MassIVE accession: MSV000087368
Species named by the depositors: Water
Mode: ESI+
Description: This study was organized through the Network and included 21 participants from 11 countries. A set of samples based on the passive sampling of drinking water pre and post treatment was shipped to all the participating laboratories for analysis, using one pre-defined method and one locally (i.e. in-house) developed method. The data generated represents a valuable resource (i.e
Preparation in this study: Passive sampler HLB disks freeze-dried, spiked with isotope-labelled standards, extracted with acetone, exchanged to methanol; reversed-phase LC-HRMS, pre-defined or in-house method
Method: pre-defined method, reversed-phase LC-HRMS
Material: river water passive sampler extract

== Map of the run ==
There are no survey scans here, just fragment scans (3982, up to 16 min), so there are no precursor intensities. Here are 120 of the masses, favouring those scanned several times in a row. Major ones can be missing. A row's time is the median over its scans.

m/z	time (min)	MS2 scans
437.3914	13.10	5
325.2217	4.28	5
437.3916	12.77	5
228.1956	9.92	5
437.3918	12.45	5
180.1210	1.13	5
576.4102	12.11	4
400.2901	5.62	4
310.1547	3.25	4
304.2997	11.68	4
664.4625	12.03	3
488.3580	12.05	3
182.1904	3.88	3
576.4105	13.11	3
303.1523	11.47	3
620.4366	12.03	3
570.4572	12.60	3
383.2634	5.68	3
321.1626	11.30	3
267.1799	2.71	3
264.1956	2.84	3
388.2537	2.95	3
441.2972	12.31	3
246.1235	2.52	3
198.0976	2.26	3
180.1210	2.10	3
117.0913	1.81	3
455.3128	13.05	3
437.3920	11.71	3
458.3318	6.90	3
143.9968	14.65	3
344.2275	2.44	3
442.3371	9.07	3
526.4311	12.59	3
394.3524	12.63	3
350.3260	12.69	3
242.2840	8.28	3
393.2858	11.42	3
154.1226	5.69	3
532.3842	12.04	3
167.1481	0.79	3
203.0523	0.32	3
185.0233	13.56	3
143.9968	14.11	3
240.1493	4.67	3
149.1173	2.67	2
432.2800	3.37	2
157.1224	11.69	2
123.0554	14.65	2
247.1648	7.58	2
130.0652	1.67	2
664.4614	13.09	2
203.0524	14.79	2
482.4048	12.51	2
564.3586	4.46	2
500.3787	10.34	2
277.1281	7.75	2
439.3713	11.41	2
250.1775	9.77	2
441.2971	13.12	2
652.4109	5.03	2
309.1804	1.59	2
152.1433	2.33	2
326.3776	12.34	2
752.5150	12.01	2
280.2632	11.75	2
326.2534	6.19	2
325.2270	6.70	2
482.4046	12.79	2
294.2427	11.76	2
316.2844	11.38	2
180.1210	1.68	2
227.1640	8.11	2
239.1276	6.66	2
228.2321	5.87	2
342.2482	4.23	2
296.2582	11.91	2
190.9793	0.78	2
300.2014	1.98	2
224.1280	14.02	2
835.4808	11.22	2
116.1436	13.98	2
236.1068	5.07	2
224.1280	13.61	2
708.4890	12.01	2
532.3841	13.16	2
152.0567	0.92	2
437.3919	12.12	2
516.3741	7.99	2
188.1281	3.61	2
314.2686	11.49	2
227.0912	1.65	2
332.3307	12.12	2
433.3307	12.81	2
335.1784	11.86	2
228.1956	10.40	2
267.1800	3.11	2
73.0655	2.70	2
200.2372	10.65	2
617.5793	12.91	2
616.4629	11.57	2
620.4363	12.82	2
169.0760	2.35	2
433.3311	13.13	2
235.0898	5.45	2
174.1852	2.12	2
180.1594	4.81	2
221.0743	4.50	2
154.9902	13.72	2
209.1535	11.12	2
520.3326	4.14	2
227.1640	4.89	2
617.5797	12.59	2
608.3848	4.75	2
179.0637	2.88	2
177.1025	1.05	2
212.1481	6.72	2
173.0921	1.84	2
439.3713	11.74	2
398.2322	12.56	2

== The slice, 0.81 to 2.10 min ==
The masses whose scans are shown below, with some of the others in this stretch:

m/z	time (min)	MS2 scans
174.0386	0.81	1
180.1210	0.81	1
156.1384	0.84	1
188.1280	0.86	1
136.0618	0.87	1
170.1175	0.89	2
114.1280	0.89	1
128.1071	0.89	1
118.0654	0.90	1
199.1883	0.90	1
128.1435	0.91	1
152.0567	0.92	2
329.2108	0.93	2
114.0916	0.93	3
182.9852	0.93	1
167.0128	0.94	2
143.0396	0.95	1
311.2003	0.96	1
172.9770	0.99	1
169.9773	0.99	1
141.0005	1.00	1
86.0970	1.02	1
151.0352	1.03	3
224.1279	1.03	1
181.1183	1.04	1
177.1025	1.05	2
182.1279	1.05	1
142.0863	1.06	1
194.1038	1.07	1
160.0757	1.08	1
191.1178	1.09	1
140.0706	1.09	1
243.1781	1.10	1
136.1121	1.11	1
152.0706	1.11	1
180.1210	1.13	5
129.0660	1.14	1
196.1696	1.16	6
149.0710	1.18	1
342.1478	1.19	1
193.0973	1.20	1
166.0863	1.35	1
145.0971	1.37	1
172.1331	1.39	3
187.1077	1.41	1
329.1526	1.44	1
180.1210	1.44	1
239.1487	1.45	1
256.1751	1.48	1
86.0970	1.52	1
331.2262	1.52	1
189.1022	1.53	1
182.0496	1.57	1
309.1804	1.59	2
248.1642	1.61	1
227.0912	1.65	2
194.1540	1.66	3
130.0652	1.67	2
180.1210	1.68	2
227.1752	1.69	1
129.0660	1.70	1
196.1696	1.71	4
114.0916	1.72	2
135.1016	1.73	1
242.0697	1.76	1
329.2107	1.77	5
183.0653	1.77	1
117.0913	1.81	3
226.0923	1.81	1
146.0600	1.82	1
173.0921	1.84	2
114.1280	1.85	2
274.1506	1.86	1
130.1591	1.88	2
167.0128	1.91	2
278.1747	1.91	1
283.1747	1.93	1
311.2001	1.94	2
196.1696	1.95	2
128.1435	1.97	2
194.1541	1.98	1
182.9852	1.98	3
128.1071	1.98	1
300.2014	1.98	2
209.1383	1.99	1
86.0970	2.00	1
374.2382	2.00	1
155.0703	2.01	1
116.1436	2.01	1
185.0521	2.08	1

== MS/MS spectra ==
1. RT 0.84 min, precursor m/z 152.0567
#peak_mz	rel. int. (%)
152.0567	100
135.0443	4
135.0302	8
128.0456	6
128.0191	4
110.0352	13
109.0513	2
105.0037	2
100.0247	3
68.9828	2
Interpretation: Ion formula C5H6N5O+; adduct and structure open. Confidence 1.00.
Annotated peaks: 109.0513: C4H5N4+ loss of HNCO; 110.0352: C4H4N3O+ loss of CH2N2; 135.0302: C5H3N4O+ loss of NH3; 152.0567: precursor

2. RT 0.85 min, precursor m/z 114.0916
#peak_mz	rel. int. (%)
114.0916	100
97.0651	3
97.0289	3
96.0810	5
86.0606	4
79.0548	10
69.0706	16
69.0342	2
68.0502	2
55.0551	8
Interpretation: Tentatively Caprolactam, OC1=NCCCCC1 (C6H11NO, [M+H]+). Confidence 0.54.
Annotated peaks: 55.0551: C4H7+ loss of C2H5NO; 68.0502: C4H6N+ loss of C2H6O; 69.0342: C4H5O+ loss of C2H7N; 69.0706: C5H9+ loss of CH3NO; 79.0548: C6H7+ loss of H2O + NH3; 86.0606: C4H8NO+ loss of C2H4; 96.0810: C6H10N+ loss of H2O; 97.0651: C6H9O+ loss of NH3; 114.0916: precursor
Candidates for C6H11NO [M+H]+, with the chance of each: Caprolactam, OC1=NCCCCC1 (0.54); Cyclohexanone oxime, ON=C1CCCCC1 (0.07); other (0.39)

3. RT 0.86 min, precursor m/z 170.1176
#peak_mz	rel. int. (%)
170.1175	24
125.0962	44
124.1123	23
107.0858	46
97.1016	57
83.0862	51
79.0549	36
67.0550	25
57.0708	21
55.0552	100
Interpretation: Ion formula C9H16NO2+; adduct and structure open. Confidence 0.99.
Annotated peaks: 55.0552: C4H7+; 57.0708: C4H9+; 67.0550: C5H7+; 79.0549: C6H7+ loss of C3H9NO2; 83.0862: C6H11+ loss of C3H5NO2; 97.1016: C7H13+ loss of C2H3NO2; 107.0858: C8H11+ loss of CH5NO2; 124.1123: C8H14N+ loss of CH2O2; 125.0962: C8H13O+ loss of CH3NO; 170.1175: precursor
Candidates, with the chance of each: 9-amino-9-oxononanoic acid, NC(=O)CCCCCCCC(=O)O as [M+H-H2O]+ (0.07); azecane-2,10-dione, O=C1CCCCCCCC(=O)N1 as [M+H]+ (0.06); other (0.87)

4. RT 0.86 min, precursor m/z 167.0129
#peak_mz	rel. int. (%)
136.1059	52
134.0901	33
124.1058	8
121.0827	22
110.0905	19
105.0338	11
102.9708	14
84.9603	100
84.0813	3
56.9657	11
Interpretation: Reads as inorganic or metal-containing ion. A better scan would help confirm this. Confidence 0.78.

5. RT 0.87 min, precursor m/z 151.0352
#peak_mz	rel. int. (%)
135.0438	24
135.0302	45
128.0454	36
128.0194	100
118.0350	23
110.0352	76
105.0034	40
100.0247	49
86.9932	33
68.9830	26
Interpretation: Probably not a sample metabolite as such: magnesium adduct ion, MgC5H7N2O2+. A better scan would help confirm this. Confidence 0.77.

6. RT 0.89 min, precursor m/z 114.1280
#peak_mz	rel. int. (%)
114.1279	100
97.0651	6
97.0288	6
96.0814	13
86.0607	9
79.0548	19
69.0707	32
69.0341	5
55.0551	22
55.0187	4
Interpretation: Ion C7H16N+, likely [M+H]+ of C7H15N; structure open.

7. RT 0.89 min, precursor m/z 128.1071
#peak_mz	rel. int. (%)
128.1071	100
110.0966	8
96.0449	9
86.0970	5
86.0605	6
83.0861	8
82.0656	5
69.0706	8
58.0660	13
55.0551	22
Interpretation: Ion formula C7H14NO+; adduct and structure open. Confidence 0.99.
Annotated peaks: 55.0551: C4H7+ loss of C3H7NO; 58.0660: C3H8N+ loss of C4H6O; 69.0706: C5H9+ loss of C2H5NO; 82.0656: C5H8N+ loss of C2H6O; 83.0861: C6H11+ loss of CH3NO; 86.0605: C4H8NO+ loss of C3H6; 86.0970: C5H12N+ loss of C2H2O; 110.0966: C7H12N+ loss of H2O; 128.1071: precursor

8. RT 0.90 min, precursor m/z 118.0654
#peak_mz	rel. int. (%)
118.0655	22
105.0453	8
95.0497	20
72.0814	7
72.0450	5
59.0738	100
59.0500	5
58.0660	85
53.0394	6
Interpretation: Ion formula C8H8N+; adduct and structure open.

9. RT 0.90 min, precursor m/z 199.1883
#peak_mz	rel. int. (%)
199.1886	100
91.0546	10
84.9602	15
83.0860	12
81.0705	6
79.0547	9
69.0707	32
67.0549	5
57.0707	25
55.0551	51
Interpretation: Ion formula C12H24NO+; adduct and structure open. What was isolated is the M+1 isotope of that ion. Confidence 0.98.

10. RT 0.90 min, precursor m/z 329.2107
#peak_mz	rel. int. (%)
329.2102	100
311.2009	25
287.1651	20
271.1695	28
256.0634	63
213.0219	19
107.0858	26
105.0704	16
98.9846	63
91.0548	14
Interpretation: Ion C21H29O3+, likely [M+H]+ of C21H28O3; structure open. Confidence 0.78.
Annotated peaks: 91.0548: C7H7+; 105.0704: C8H9+; 107.0858: C8H11+; 271.1695: C18H23O2+ loss of C3H6O; 287.1651: C18H23O3+ loss of C3H6; 311.2009: C21H27O2+ loss of H2O; 329.2102: precursor
Candidates for C21H28O3 [M+H]+, with the chance of each: CCCCCc1cc(O)c2c(c1)OC(C)(C)C1=C2CC(C)CC1=O (0.19); CCCCCc1cc(O)c2c(c1)OC(C)(C)C1=C2C(=O)C(C)CC1 (0.04); other (0.77)

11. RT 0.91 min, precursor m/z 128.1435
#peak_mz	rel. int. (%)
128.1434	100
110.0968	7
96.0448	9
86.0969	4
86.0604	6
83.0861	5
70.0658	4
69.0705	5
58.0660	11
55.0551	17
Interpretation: Tentative composition C8H18N+. A better scan would help confirm this. Confidence 0.78.
Annotated peaks: 55.0551: C4H7+ loss of C4H11N; 58.0660: C3H8N+ loss of C5H10; 69.0705: C5H9+ loss of C3H9N; 70.0658: C4H8N+ loss of C4H10; 83.0861: C6H11+ loss of C2H7N; 86.0969: C5H12N+ loss of C3H6; 128.1434: precursor

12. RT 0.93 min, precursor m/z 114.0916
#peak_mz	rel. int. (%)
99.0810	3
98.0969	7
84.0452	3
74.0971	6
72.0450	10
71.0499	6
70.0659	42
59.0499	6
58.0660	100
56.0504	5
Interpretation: Ion C6H12NO+, likely [M+H]+ of C6H11NO; structure open. Confidence 0.75.
Annotated peaks: 56.0504: C3H6N+ loss of C3H6O; 58.0660: C3H8N+ loss of C3H4O; 59.0499: C3H7O+ loss of C3H5N; 70.0659: C4H8N+ loss of C2H4O; 71.0499: C4H7O+ loss of C2H5N; 72.0450: C3H6NO+ loss of C3H6

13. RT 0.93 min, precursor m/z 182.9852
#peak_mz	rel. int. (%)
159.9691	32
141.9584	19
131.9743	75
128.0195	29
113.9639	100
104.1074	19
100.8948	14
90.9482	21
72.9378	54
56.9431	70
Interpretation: No confident match or formula.

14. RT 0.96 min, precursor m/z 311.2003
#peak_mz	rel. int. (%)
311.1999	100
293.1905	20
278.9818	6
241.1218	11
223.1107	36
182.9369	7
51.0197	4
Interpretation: Ion formula C21H27O2+; adduct and structure open. A better scan would help confirm this.

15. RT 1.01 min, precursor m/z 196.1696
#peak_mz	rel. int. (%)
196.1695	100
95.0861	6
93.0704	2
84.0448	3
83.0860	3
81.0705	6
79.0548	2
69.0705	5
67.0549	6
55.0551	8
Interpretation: Ion C12H22NO+, likely [M+H]+ of C12H21NO; structure open. Confidence 0.75.
Annotated peaks: 55.0551: C4H7+; 67.0549: C5H7+; 69.0705: C5H9+; 79.0548: C6H7+; 81.0705: C6H9+; 83.0860: C6H11+; 84.0448: C4H6NO+; 93.0704: C7H9+; 95.0861: C7H11+; 196.1695: precursor
Candidates for C12H21NO [M+H]+, with the chance of each: 5-[(E)-oct-1-enyl]pyrrolidin-2-one, CCCCCCC=CC1CCC(=O)N1 (0.17); other (0.83)

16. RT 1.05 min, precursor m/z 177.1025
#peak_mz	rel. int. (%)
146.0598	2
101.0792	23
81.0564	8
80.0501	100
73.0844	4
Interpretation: Tentative composition C10H13N2O+. Confidence 0.56.
Annotated peaks: 80.0501: C5H6N+ loss of C5H7NO
Candidates for C10H12N2O [M+H]+, with the chance of each: cotinine, CN1C(=O)CCC1c1cccnc1 (0.26); N-(1H-pyrrol-3-ylmethyl)pent-4-ynamide, C#CCCC(=O)NCc1cc[nH]c1 (0.07); other (0.67)

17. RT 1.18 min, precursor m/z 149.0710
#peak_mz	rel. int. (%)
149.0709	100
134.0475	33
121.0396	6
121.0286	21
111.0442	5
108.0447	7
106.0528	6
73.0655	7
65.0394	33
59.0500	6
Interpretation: Ion formula C8H9N2O+; adduct and structure open. Confidence 0.94.
Annotated peaks: 65.0394: C5H5+ loss of C3H4N2O; 106.0528: C6H6N2+•; 108.0447: C6H6NO+ loss of C2H3N; 121.0396: C6H5N2O+ loss of C2H4; 134.0475: C7H6N2O+•; 149.0709: precursor
Candidates for C8H8N2O [M+H]+, with the chance of each: 5-methoxybenzimidazole, COc1ccc2nc[nH]c2c1 (0.34); N-methyl-1,3-benzoxazol-2-amine, CNc1nc2ccccc2o1 (0.14); other (0.52)

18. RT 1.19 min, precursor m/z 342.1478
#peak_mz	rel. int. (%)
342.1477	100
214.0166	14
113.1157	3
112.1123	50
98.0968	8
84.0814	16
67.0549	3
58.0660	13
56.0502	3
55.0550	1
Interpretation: Putatively Sulpiride (C15H23N3O4S, [M+H]+): CCN1CCCC1CNC(=O)c1cc(S(N)(=O)=O)ccc1OC No standard was run, so an isomer is possible. Class: Benzenoids / Benzene and substituted derivatives.
Annotated peaks: 55.0550: C4H7+; 56.0502: C3H6N+; 58.0660: C3H8N+; 67.0549: C5H7+; 84.0814: C5H10N+; 98.0968: C6H12N+ from *C1CCCN1CC; 112.1123: C7H14N+ from *CC1CCCN1CC; 214.0166: C8H8NO4S+ from *C(=O)c1cc(S(N)(=O)=O)ccc1OC; 342.1477: precursor

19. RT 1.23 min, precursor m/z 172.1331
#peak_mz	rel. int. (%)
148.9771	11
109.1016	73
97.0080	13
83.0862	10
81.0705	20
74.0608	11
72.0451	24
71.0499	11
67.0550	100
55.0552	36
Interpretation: Ion formula C9H18NO2+; adduct and structure open. Confidence 1.00.
Annotated peaks: 55.0552: C4H7+; 67.0550: C5H7+; 71.0499: C4H7O+; 81.0705: C6H9+ loss of C3H9NO2; 83.0862: C6H11+ loss of C3H7NO2; 109.1016: C8H13+ loss of CH5NO2

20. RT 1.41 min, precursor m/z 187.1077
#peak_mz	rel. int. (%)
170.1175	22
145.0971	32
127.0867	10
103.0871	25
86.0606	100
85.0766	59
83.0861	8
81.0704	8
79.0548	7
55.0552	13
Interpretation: Ion C8H15N2O3+, likely [M+H]+ of C8H14N2O3; structure open. Confidence 0.94.
Annotated peaks: 55.0552: C4H7+; 79.0548: C6H7+; 81.0704: C6H9+; 83.0861: C6H11+; 85.0766: C4H9N2+; 86.0606: C4H8NO+; 103.0871: C4H11N2O+ loss of C4H4O2; 127.0867: C6H11N2O+ loss of C2H4O2; 145.0971: C6H13N2O2+ loss of C2H2O
Candidates for C8H14N2O3 [M+H]+, with the chance of each: N-[2-(diacetylamino)ethyl]acetamide, CC(=O)NCCN(C(C)=O)C(C)=O (0.29); other (0.71)

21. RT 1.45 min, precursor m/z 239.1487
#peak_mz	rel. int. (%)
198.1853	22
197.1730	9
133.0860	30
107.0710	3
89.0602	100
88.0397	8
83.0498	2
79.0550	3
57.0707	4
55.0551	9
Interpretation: Ion C10H23O6+, likely [M+H]+ of C10H22O6; structure open. Confidence 0.95.
Annotated peaks: 55.0551: C4H7+; 57.0707: C4H9+; 89.0602: C4H9O2+; 133.0860: C6H13O3+
Candidates for C10H22O6 [M+H]+, with the chance of each: pentaethylene glycol, OCCOCCOCCOCCOCCO (0.35); other (0.65)

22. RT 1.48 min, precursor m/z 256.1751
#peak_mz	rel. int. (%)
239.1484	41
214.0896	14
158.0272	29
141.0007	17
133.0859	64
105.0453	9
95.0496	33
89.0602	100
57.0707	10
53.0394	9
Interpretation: Elutes with scan 21, and together they fit one molecule, C10H22O6, as [M+H]+ there and [M+NH4]+ here. Likely pentaethylene glycol, OCCOCCOCCOCCOCCO (C10H22O6, [M+NH4]+). Confidence 0.84. Likely class: Organooxygen compounds.
Annotated peaks: 53.0394: C4H5+; 57.0707: C4H9+; 89.0602: C4H9O2+ from *CCOCCO; 95.0496: C6H7O+; 133.0859: C6H13O3+ from *CCOCCOCCO
Candidates for C10H22O6 [M+NH4]+, with the chance of each: pentaethylene glycol, OCCOCCOCCOCCOCCO (0.84); other (0.16)

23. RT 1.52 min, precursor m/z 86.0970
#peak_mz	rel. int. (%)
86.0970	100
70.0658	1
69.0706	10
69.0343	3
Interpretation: Ion formula C5H12N+; adduct and structure open. Confidence 0.91.
Annotated peaks: 69.0706: C5H9+ loss of NH3; 70.0658: C4H8N+ loss of CH4; 86.0970: precursor

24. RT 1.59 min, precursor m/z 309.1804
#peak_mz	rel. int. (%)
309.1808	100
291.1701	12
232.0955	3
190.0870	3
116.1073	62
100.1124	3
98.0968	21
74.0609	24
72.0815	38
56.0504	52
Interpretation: C16H24N2O4, seen as [M+H]+. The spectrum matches Diacetolol, CC(=O)Nc1ccc(OCC(O)CNC(C)C)c(C(C)=O)c1 (MSI level 2).
Annotated peaks: 56.0504: C3H6N+; 72.0815: C4H10N+ from *CNC(C)C; 74.0609: C3H8NO+; 98.0968: C6H12N+; 116.1073: C6H14NO+ from *CC(O)CNC(C)C; 190.0870: C11H12NO2+; 291.1701: C16H23N2O3+ loss of H2O; 309.1808: precursor

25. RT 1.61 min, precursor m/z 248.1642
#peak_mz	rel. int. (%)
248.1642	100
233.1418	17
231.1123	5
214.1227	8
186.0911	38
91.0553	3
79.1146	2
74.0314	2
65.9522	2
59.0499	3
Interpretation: Ion formula C15H22NO2+; adduct and structure open. Confidence 0.96.
Annotated peaks: 59.0499: C3H7O+; 91.0553: C7H7+; 186.0911: C12H12NO+; 214.1227: C14H16NO+; 233.1418: C14H19NO2+•; 248.1642: precursor

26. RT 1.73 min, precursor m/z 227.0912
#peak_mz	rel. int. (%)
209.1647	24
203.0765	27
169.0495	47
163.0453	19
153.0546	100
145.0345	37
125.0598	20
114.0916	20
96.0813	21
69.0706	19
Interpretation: Ion C11H15O5+, likely [M+H]+ of C11H14O5; structure open. Confidence 0.92.
Annotated peaks: 69.0706: C5H9+; 125.0598: C7H9O2+; 153.0546: C8H9O3+ loss of C3H6O2; 169.0495: C8H9O4+ loss of C3H6O
Candidates for C11H14O5 [M+H]+, with the chance of each: 2,6-dimethoxy-1-acetonylquinol, COC1=CC(=O)C=C(OC)C1(O)CC(C)=O (0.46); other (0.54)

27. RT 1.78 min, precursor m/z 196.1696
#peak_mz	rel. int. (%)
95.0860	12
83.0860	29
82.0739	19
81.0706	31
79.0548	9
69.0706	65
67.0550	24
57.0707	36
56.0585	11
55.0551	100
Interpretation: Ion formula C12H22NO+; adduct and structure open. Confidence 1.00.
Annotated peaks: 55.0551: C4H7+; 57.0707: C4H9+; 67.0550: C5H7+; 69.0706: C5H9+; 79.0548: C6H7+; 81.0706: C6H9+; 83.0860: C6H11+; 95.0860: C7H11+

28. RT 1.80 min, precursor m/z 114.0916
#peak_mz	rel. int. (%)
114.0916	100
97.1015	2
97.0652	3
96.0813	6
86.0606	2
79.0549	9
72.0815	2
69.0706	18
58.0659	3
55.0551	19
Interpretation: Tentatively Caprolactam, OC1=NCCCCC1 (C6H11NO, [M+H]+). Confidence 0.54.
Annotated peaks: 55.0551: C4H7+ loss of C2H5NO; 58.0659: C3H8N+ loss of C3H4O; 69.0706: C5H9+ loss of CH3NO; 72.0815: C4H10N+ loss of C2H2O; 79.0549: C6H7+ loss of H2O + NH3; 86.0606: C4H8NO+ loss of C2H4; 96.0813: C6H10N+ loss of H2O; 97.0652: C6H9O+ loss of NH3; 114.0916: precursor
Candidates for C6H11NO [M+H]+, with the chance of each: Caprolactam, OC1=NCCCCC1 (0.54); Cyclohexanone oxime, ON=C1CCCCC1 (0.07); other (0.39)

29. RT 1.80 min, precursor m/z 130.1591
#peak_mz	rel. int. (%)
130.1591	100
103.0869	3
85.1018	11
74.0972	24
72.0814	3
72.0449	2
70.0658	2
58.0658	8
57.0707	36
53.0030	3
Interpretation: Ion formula C8H20N+; adduct and structure open. Confidence 0.97. Likely class: Organonitrogen compounds.
Annotated peaks: 57.0707: C4H9+ loss of C4H11N; 58.0658: C3H8N+ loss of C5H12; 72.0814: C4H10N+ loss of C4H10; 74.0972: C4H12N+ loss of C4H8; 85.1018: C6H13+ loss of C2H7N; 130.1591: precursor

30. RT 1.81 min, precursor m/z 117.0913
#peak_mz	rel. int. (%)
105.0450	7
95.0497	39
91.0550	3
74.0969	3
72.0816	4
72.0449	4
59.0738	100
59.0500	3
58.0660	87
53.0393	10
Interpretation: Ion C6H13O2+, likely [M+H]+ of C6H12O2; structure open. Much of the strong signal is not assigned to this ion.

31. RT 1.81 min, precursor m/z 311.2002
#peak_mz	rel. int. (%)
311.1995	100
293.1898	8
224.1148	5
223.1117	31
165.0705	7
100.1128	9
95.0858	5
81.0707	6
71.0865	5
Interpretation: Tentatively Cannabinol, CCCCCc1cc(O)c2c(c1)OC(C)(C)c1ccc(C)cc1-2 or a related isomer (C21H26O2, [M+H]+). Confidence 0.64.
Annotated peaks: 71.0865: C5H11+; 81.0707: C6H9+; 95.0858: C7H11+; 165.0705: C13H9+; 223.1117: C16H15O+ loss of C5H12O; 293.1898: C21H25O+ loss of H2O; 311.1995: precursor
Candidates for C21H26O2 [M+H]+, with the chance of each: Cannabinol, CCCCCc1cc(O)c2c(c1)OC(C)(C)c1ccc(C)cc1-2 (0.32); other (0.68)

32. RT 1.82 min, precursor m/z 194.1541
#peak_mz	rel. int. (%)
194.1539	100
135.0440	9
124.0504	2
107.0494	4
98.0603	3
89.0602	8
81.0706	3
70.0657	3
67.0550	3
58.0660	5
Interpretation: Tentative composition C12H20NO+. The call may need more than this one scan. Confidence 0.83.
Annotated peaks: 58.0660: C3H8N+; 67.0550: C5H7+; 70.0657: C4H8N+; 81.0706: C6H9+; 98.0603: C5H8NO+ loss of C7H12; 107.0494: C7H7O+ loss of C5H13N; 194.1539: precursor
Candidates for C12H19NO [M+H]+, with the chance of each: 1-azatricyclo[7.3.1.05,13]tridecan-2-one, O=C1CCC2CCCC3CCCN1C32 (0.12); other (0.88)

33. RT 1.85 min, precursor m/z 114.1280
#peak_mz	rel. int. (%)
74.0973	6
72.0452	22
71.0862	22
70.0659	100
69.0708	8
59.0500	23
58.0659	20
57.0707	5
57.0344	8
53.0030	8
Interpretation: Ion C7H16N+, likely [M+H]+ of C7H15N; structure open. A better scan would help confirm this. Confidence 0.91.
Annotated peaks: 57.0707: C4H9+ loss of C3H7N; 58.0659: C3H8N+ loss of C4H8; 69.0708: C5H9+ loss of C2H7N; 70.0659: C4H8N+ loss of C3H8; 71.0862: C5H11+ loss of C2H5N; 74.0973: C4H12N+ loss of C3H4
Candidates for C7H15N [M+H]+, with the chance of each: Azocane, C1CCCNCCC1 (0.11); 2,6-Dimethylpiperidine, CC1CCCC(C)N1 (0.05); 2-ethylpiperidine, CCC1CCCCN1 (0.04); 2,4-dimethylpiperidine, CC1CCNC(C)C1 (0.04); other (0.76)

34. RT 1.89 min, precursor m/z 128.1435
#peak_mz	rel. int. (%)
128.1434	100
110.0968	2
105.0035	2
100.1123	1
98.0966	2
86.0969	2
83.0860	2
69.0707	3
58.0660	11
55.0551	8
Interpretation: Ion C8H18N+, likely [M+H]+ of C8H17N; structure open. Confidence 0.83.
Annotated peaks: 55.0551: C4H7+ loss of C4H11N; 58.0660: C3H8N+ loss of C5H10; 69.0707: C5H9+ loss of C3H9N; 83.0860: C6H11+ loss of C2H7N; 86.0969: C5H12N+ loss of C3H6; 98.0966: C6H12N+ loss of C2H6; 100.1123: C6H14N+ loss of C2H4; 128.1434: precursor
Candidates for C8H17N [M+H]+, with the chance of each: N-ethylhex-2-en-1-amine, CCCC=CCNCC (0.21); N-Ethyl-hexahydro-1H-azepine, CCN1CCCCCC1 (0.05); N-Ethylcyclohexylamine, CCNC1CCCCC1 (0.03); other (0.71)

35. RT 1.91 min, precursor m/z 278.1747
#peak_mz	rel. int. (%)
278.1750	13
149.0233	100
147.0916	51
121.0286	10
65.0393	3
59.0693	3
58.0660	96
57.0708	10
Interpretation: Ion formula C16H24NO3+; adduct and structure open. Confidence 0.98.
Annotated peaks: 57.0708: C4H9+; 58.0660: C3H8N+; 121.0286: C7H5O2+; 149.0233: C8H5O3+; 278.1750: precursor

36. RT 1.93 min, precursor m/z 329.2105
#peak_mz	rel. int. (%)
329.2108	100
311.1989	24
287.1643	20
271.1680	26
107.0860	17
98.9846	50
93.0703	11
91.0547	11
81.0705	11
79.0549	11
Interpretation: Ion C21H29O3+, likely [M+H]+ of C21H28O3; structure open. Confidence 0.75. Likely class: Benzopyrans.
Annotated peaks: 79.0549: C6H7+; 81.0705: C6H9+; 91.0547: C7H7+; 93.0703: C7H9+; 107.0860: C8H11+; 287.1643: C18H23O3+ loss of C3H6; 329.2108: precursor
Candidates for C21H28O3 [M+H]+, with the chance of each: CCCCCc1cc(O)c2c(c1)OC(C)(C)C1=C2CC(C)CC1=O (0.11); CCCCCc1cc(O)c2c(c1)OC(C)(C)C1=C2C(=O)C(C)CC1 (0.05); other (0.84)

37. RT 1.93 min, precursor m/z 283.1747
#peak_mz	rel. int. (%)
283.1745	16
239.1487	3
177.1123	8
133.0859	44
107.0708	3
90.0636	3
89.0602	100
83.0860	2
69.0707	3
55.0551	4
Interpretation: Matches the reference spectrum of Hexaethylene glycol. Formula C12H26O7, ion [M+H]+, structure OCCOCCOCCOCCOCCOCCO. A positional isomer or stereoisomer could give the same spectrum. Compound class: Organic oxygen compounds > Organooxygen compounds.
Annotated peaks: 89.0602: C4H9O2+ from *CCOCCO; 133.0859: C6H13O3+ from *CCOCCOCCO; 177.1123: C8H17O4+ from *CCOCCOCCOCCO; 239.1487: C10H23O6+ loss of C2H4O; 283.1745: precursor

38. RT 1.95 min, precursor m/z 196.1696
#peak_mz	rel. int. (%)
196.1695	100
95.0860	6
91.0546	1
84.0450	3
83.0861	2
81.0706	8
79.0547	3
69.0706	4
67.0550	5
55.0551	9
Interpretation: Ion C12H22NO+, likely [M+H]+ of C12H21NO; structure open. Confidence 0.75.
Annotated peaks: 55.0551: C4H7+; 67.0550: C5H7+; 69.0706: C5H9+; 79.0547: C6H7+; 81.0706: C6H9+; 83.0861: C6H11+; 84.0450: C4H6NO+; 91.0546: C7H7+; 95.0860: C7H11+; 196.1695: precursor
Candidates for C12H21NO [M+H]+, with the chance of each: 5-[(E)-oct-1-enyl]pyrrolidin-2-one, CCCCCCC=CC1CCC(=O)N1 (0.17); other (0.83)

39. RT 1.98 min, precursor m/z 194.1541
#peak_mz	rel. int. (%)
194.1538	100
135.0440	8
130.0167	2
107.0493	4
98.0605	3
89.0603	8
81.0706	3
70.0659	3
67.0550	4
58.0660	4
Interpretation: Tentative composition C12H20NO+. The call may need more than this one scan. Confidence 0.83.
Annotated peaks: 58.0660: C3H8N+; 67.0550: C5H7+; 70.0659: C4H8N+; 81.0706: C6H9+; 98.0605: C5H8NO+ loss of C7H12; 107.0493: C7H7O+ loss of C5H13N; 194.1538: precursor
Candidates for C12H19NO [M+H]+, with the chance of each: 1-azatricyclo[7.3.1.05,13]tridecan-2-one, O=C1CCC2CCCC3CCCN1C32 (0.12); other (0.88)

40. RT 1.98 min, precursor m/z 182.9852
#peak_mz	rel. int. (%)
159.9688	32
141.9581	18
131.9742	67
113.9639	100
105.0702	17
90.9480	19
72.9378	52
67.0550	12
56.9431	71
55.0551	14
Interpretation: No confident match or formula.

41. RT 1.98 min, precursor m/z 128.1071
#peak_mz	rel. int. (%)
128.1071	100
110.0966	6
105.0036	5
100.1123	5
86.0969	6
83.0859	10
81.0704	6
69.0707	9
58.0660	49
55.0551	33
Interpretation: Ion C7H14NO+, likely [M+H]+ of C7H13NO; structure open. Confidence 0.86.
Annotated peaks: 55.0551: C4H7+ loss of C3H7NO; 58.0660: C3H8N+ loss of C4H6O; 69.0707: C5H9+ loss of C2H5NO; 81.0704: C6H9+ loss of CH5NO; 83.0859: C6H11+ loss of CH3NO; 86.0969: C5H12N+ loss of C2H2O; 100.1123: C6H14N+ loss of CO; 110.0966: C7H12N+ loss of H2O; 128.1071: precursor
Candidates for C7H13NO [M+H]+, with the chance of each: azepane-1-carbaldehyde, O=CN1CCCCCC1 (0.07); azocan-2-one, O=C1CCCCCCN1 (0.03); other (0.90)

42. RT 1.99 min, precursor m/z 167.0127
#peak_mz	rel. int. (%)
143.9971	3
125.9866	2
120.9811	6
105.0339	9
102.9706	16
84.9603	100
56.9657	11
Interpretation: Reads as inorganic or metal-containing ion. Confidence 0.80.

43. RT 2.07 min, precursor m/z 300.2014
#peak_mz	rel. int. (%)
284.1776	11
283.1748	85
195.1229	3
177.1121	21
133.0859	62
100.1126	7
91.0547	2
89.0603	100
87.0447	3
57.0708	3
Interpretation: Elutes with scan 37, and the two masses fit one molecule, C12H26O7, as [M+H]+ there and [M+NH4]+ here. [M+NH4]+ of C12H26O7: Hexaethylene glycol, OCCOCCOCCOCCOCCOCCO. Confidence 0.93. Likely class: Organooxygen compounds.
Annotated peaks: 89.0603: C4H9O2+ from *CCOCCO; 133.0859: C6H13O3+ from *CCOCCOCCO; 283.1748: C12H27O7+ loss of NH3
Candidates for C12H26O7 [M+NH4]+, with the chance of each: Hexaethylene glycol, OCCOCCOCCOCCOCCOCCO (0.93); other (0.07)

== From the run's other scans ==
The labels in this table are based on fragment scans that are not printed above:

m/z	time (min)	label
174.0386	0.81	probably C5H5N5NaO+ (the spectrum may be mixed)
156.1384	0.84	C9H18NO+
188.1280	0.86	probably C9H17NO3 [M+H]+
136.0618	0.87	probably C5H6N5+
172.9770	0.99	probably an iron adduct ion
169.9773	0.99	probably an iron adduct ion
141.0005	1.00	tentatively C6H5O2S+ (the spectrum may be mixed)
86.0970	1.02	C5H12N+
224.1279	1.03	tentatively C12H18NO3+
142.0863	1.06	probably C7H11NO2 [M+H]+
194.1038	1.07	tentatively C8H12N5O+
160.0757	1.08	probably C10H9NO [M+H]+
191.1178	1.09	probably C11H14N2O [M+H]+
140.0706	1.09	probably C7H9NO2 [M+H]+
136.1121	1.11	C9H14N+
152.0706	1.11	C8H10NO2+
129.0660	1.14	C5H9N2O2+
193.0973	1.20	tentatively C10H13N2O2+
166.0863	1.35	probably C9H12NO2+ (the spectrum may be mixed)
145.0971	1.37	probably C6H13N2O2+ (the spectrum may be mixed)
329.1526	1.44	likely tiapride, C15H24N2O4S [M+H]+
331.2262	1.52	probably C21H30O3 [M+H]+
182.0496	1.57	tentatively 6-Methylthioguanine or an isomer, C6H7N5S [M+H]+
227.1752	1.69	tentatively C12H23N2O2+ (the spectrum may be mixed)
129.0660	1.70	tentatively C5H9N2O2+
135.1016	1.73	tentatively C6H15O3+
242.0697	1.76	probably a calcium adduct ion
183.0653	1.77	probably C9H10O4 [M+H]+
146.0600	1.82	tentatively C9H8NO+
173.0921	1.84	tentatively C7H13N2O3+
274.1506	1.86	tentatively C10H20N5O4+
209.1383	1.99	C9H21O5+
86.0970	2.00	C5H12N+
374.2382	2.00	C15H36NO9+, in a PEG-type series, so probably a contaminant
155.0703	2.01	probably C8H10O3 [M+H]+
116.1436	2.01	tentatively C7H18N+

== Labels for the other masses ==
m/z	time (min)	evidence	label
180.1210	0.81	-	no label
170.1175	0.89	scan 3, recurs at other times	C9H16NO2+ (perhaps background, or a peak's tail)
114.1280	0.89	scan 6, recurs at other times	probably C7H15N [M+H]+ (perhaps background, or a peak's tail)
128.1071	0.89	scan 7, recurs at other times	C7H14NO+ (perhaps background, or a peak's tail)
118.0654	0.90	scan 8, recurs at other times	probably C8H8N+ (perhaps background, or a peak's tail)
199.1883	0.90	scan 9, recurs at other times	perhaps an isotope peak of C12H24NO+ (perhaps background, or a peak's tail)
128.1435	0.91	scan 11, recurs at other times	tentatively C8H18N+ (perhaps background, or a peak's tail)
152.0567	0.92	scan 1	C5H6N5O+
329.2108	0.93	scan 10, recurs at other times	probably C21H28O3 [M+H]+ (perhaps background, or a peak's tail)
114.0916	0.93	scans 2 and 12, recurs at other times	tentatively Caprolactam, C6H11NO [M+H]+, usually a lab contaminant (perhaps background, or a peak's tail)
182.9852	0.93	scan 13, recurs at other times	no label (perhaps background, or a peak's tail)
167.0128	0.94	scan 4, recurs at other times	probably an inorganic or metal-containing ion (perhaps background, or a peak's tail)
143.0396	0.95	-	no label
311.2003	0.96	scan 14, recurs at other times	probably C21H27O2+ (perhaps background, or a peak's tail)
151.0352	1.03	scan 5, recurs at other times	probably a magnesium adduct ion (perhaps background, or a peak's tail)
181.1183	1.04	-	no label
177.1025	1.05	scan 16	tentatively C10H13N2O+
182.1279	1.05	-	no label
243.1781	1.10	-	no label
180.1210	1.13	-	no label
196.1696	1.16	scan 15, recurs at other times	probably C12H21NO [M+H]+ (perhaps background, or a peak's tail)
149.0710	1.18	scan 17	C8H9N2O+
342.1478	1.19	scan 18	putatively Sulpiride, C15H23N3O4S [M+H]+
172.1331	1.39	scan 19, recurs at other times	C9H18NO2+ (perhaps background, or a peak's tail)
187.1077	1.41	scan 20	probably C8H14N2O3 [M+H]+
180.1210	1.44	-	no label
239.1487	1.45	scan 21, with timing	probably [M+H]+ of the molecule that gives 256.1751 (likely pentaethylene glycol), usually a lab contaminant
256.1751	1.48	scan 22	likely pentaethylene glycol, C10H22O6 [M+NH4]+, usually a lab contaminant
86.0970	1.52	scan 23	C5H12N+
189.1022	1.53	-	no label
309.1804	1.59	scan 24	putatively Diacetolol, C16H24N2O4 [M+H]+
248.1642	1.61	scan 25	C15H22NO2+
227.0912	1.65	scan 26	probably C11H14O5 [M+H]+
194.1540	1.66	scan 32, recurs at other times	tentatively C12H20NO+ (perhaps background, or a peak's tail)
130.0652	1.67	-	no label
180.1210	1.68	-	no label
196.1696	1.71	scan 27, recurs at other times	C12H22NO+ (perhaps background, or a peak's tail)
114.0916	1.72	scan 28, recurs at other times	tentatively Caprolactam, C6H11NO [M+H]+, usually a lab contaminant (perhaps background, or a peak's tail)
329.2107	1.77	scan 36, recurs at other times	probably C21H28O3 [M+H]+ (perhaps background, or a peak's tail)
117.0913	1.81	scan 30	probably C6H12O2 [M+H]+ (the spectrum may be mixed)
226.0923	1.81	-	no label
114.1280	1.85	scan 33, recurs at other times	probably C7H15N [M+H]+ (perhaps background, or a peak's tail)
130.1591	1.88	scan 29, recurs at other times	C8H20N+ (perhaps background, or a peak's tail)
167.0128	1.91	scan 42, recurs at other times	probably an inorganic or metal-containing ion (perhaps background, or a peak's tail)
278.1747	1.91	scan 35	C16H24NO3+
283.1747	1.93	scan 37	putatively Hexaethylene glycol, C12H26O7 [M+H]+, usually a lab contaminant
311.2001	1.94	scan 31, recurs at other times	tentatively Cannabinol or an isomer, C21H26O2 [M+H]+ (perhaps background, or a peak's tail)
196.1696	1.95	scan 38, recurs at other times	probably C12H21NO [M+H]+ (perhaps background, or a peak's tail)
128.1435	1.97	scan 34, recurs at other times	probably C8H17N [M+H]+ (perhaps background, or a peak's tail)
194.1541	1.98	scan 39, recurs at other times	tentatively C12H20NO+ (perhaps background, or a peak's tail)
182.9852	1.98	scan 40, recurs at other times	no label (perhaps background, or a peak's tail)
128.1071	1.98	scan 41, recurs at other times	probably C7H13NO [M+H]+ (perhaps background, or a peak's tail)
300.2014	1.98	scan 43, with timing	probably [M+NH4]+ of the molecule that gives 283.1747 (putatively Hexaethylene glycol), usually a lab contaminant
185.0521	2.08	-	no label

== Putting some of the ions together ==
- At 1.48 min, 2 masses probably come from one molecule, likely pentaethylene glycol (C10H22O6), usually a lab contaminant: 256.1751 [M+NH4]+ and 239.1487 [M+H]+.
- At 1.93 min, 2 masses probably come from one molecule, putatively Hexaethylene glycol (C12H26O7), usually a lab contaminant: 283.1747 [M+H]+ and 300.2014 [M+NH4]+.